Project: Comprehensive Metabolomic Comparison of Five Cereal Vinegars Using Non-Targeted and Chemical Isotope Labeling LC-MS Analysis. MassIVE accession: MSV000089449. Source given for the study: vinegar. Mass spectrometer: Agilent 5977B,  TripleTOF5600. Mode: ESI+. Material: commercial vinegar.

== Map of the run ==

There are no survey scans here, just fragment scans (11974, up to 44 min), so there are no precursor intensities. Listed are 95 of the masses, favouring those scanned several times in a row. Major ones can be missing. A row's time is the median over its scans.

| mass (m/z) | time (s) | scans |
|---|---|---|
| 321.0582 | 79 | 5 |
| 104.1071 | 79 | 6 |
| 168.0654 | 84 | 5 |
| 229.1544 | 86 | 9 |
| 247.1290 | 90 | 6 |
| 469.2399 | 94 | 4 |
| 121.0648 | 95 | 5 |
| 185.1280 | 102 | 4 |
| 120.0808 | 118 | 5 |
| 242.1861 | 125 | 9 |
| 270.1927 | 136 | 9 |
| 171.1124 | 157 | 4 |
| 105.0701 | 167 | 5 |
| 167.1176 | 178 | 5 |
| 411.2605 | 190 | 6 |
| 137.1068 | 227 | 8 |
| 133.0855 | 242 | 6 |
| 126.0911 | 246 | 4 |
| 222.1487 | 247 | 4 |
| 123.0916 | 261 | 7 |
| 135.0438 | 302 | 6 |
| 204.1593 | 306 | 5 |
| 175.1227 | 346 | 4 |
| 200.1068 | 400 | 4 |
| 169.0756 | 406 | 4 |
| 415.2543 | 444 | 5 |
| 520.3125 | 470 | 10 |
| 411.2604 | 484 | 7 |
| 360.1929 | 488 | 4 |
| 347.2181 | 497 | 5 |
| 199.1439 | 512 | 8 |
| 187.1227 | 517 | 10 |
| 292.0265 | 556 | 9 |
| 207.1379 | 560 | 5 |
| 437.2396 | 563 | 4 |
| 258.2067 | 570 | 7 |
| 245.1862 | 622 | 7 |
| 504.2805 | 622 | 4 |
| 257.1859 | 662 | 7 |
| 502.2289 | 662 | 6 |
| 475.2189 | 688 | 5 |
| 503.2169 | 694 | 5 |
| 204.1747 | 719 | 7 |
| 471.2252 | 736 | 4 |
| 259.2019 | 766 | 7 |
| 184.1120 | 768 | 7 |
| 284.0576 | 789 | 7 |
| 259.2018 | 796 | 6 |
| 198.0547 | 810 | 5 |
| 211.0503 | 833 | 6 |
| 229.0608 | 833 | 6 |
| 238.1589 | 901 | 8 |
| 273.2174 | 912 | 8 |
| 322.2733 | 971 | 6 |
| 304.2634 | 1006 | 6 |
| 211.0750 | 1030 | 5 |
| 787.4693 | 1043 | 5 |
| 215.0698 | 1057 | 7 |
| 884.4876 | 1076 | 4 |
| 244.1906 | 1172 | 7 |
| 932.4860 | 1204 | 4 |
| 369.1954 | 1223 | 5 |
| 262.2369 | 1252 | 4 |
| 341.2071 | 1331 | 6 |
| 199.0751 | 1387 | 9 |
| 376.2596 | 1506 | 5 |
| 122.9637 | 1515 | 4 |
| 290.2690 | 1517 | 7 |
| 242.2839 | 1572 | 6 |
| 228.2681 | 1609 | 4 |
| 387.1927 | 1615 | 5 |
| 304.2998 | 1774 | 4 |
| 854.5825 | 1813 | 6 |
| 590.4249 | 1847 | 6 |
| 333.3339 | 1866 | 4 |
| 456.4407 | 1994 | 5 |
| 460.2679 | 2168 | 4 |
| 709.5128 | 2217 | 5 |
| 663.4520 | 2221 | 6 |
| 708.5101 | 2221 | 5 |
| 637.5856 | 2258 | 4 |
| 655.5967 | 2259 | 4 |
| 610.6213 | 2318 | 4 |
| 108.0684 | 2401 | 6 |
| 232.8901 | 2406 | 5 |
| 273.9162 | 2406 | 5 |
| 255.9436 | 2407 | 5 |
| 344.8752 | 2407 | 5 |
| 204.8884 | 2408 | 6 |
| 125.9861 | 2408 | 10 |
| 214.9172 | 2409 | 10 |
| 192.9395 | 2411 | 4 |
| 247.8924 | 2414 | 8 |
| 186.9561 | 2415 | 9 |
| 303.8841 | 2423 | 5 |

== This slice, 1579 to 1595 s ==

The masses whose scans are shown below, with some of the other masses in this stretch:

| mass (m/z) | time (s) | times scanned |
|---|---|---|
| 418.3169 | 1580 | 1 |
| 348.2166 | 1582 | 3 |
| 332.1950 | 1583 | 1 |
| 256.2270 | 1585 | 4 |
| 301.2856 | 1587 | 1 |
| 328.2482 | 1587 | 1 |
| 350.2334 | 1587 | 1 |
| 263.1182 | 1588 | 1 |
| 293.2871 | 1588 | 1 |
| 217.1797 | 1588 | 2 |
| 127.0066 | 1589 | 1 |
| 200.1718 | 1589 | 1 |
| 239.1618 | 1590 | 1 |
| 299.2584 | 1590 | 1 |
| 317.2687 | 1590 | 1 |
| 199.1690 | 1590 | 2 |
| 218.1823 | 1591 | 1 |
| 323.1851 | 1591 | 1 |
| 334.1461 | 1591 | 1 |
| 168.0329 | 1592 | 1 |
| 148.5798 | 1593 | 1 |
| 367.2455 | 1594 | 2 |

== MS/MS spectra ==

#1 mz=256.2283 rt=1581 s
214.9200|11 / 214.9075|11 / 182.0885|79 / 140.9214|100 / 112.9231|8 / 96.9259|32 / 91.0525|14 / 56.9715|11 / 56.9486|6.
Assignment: Ion formula probably C15H30NO2+. A better scan would help confirm this. Much of the strong signal is not assigned to this ion.

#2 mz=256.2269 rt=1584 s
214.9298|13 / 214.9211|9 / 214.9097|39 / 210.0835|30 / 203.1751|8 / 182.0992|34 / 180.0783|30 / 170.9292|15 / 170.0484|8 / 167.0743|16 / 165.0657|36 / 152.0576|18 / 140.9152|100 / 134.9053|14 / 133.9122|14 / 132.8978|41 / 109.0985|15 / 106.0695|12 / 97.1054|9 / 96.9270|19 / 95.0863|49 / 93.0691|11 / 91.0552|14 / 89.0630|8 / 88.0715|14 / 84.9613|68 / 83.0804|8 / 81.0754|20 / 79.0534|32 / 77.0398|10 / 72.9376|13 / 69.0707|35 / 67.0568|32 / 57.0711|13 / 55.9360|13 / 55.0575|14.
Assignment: Ion formula probably C15H30NO2+. A better scan would help confirm this. Much of the strong signal is not assigned to this ion.

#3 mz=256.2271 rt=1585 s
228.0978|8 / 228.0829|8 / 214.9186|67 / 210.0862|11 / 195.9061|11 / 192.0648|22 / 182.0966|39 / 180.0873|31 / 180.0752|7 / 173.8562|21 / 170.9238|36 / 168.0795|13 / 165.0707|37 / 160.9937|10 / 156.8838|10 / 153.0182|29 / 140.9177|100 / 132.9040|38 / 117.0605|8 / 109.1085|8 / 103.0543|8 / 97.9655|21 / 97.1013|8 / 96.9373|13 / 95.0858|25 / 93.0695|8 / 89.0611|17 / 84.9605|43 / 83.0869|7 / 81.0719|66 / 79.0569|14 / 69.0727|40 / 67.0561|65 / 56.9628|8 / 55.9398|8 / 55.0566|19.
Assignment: Ion formula probably C15H30NO2+. Much of the strong signal is not assigned to this ion.

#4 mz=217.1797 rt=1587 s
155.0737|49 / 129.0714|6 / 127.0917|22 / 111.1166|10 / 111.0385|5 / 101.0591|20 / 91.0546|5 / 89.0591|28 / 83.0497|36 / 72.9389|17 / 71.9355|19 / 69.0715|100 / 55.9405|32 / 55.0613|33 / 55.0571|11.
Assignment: Ion formula probably C12H25O3+. Much of the strong signal is not assigned to this ion.

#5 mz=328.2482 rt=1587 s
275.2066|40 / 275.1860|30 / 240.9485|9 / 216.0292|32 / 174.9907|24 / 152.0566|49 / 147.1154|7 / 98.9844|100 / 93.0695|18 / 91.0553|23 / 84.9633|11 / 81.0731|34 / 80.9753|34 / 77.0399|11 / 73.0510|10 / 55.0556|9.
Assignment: By mass alone: 93.0695 C7H9+, 91.0553 C7H7+. Often a marker: 91.0553 (benzyl or tropylium); isomers are possible. Formula: undetermined. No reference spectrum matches.

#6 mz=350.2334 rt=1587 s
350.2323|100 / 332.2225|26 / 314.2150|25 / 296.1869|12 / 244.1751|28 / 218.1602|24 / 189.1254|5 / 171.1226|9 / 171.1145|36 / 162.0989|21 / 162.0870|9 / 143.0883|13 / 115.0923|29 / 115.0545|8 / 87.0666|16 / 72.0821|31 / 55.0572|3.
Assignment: Precursor loses H2O to 332.2225. By mass alone: 115.0545 C9H7+. Formula: undetermined. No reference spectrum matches.

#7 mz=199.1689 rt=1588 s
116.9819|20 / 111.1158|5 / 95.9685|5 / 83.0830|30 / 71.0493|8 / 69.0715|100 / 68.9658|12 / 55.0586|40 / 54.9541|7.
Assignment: Ion formula probably C12H23O2+. This ion alone may not settle the call. Much of the strong signal is not assigned to this ion.

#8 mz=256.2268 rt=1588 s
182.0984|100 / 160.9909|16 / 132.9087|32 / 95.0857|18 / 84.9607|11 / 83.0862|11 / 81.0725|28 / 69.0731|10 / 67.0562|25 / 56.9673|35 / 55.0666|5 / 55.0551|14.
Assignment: Ion formula probably C15H30NO2+. Much of the strong signal is not assigned to this ion.

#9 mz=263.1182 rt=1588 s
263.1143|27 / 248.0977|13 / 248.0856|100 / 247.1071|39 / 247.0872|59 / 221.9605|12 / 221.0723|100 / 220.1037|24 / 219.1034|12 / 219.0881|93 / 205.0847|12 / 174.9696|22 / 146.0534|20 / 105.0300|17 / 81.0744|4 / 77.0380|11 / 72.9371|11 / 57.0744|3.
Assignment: C17H15N2O+; most likely C17H14N2O as [M+H]+. No structure assigned. Much of the strong signal is not assigned to this ion.

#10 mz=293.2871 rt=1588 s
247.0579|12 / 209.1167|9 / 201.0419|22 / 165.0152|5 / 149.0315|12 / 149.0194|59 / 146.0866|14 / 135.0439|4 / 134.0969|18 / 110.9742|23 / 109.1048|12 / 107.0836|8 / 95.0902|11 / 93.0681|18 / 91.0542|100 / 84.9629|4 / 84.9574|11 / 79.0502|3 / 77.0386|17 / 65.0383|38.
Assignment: By mass alone: 91.0542 C7H7+, 77.0386 C6H5+, 65.0383 C5H5+. Often a marker: 91.0542 (benzyl or tropylium); isomers are possible. Formula: undetermined. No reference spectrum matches.

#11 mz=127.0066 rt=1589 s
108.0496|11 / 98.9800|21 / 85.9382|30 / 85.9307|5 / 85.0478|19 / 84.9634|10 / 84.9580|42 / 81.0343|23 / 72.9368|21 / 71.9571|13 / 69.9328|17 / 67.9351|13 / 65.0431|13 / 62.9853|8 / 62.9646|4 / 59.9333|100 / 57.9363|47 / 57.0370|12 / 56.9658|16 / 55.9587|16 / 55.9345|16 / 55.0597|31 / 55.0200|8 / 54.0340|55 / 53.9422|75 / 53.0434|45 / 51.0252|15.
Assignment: Formula: undetermined. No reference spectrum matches.

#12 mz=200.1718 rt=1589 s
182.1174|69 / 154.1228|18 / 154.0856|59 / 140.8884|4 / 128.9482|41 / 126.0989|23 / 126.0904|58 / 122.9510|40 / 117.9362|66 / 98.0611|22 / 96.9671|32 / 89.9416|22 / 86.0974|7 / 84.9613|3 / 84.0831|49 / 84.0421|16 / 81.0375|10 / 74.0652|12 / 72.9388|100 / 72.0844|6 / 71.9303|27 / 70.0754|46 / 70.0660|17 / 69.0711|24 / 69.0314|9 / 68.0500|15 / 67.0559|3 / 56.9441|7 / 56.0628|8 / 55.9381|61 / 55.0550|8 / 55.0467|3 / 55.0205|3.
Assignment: Formula: undetermined. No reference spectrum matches.

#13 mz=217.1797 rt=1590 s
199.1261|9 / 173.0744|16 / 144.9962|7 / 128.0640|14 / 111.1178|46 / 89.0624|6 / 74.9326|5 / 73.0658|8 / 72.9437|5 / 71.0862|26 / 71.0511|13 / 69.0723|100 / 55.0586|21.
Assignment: Ion formula probably C12H25O3+. A better scan would help confirm this. Much of the strong signal is not assigned to this ion.

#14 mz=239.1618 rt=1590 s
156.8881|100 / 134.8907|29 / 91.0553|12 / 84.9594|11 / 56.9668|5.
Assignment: Ion formula probably C12H24NaO3+. This ion alone may not settle the call. Much of the strong signal is not assigned to this ion.

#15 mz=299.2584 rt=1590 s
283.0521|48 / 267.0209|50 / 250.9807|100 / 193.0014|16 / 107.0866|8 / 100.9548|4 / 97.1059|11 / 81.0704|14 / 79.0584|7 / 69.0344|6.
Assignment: By mass alone: 81.0704 C6H9+, 69.0344 C4H5O+. Formula: undetermined. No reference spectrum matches.

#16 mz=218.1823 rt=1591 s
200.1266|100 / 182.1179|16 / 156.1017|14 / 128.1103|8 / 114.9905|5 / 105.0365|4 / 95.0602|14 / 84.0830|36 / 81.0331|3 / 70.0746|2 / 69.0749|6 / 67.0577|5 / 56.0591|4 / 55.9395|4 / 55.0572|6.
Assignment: Ion formula probably C12H25O3+. What was isolated is the M+1 isotope of that ion.

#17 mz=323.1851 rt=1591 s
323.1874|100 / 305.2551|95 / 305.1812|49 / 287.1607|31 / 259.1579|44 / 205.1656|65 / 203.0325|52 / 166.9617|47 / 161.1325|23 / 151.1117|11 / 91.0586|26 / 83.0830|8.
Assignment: Ion formula probably C18H27O5+.

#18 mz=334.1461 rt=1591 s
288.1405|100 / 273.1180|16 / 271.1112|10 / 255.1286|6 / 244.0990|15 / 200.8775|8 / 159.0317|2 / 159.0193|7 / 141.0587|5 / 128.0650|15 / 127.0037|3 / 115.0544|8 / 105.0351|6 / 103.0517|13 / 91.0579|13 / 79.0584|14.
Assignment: Precursor loses CH2O2 to 288.1405. By mass alone: 115.0544 C9H7+. Formula: undetermined. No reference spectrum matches.

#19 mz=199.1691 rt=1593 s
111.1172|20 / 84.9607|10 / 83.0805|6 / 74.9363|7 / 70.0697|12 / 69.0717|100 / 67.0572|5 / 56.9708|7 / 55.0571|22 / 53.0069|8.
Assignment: Ion formula probably C12H23O2+. This spectrum alone may not be enough to confirm it. Much of the strong signal is not assigned to this ion.

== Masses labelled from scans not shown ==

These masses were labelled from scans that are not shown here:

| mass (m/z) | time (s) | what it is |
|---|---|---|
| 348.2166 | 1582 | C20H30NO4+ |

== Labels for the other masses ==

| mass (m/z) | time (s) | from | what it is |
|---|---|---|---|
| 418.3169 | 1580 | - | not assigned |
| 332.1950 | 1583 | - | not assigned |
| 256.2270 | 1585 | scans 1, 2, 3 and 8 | tentatively C15H30NO2+ (the spectrum may be mixed) |
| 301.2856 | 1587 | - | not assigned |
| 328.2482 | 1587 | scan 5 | not assigned |
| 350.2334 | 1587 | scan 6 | not assigned |
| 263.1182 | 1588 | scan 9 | probably C17H14N2O [M+H]+ (the spectrum may be mixed) |
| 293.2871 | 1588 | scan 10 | not assigned |
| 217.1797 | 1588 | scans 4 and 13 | tentatively C12H25O3+ (the spectrum may be mixed) |
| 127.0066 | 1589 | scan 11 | not assigned |
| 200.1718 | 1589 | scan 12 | not assigned |
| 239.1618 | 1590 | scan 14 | tentatively C12H24NaO3+ (the spectrum may be mixed) |
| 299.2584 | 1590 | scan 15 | not assigned |
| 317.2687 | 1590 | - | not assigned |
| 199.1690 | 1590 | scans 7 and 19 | tentatively C12H23O2+ (the spectrum may be mixed) |
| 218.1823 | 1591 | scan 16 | perhaps an isotope peak of C12H25O3+ |
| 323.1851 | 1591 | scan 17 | tentatively C18H27O5+ |
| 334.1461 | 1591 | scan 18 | not assigned |
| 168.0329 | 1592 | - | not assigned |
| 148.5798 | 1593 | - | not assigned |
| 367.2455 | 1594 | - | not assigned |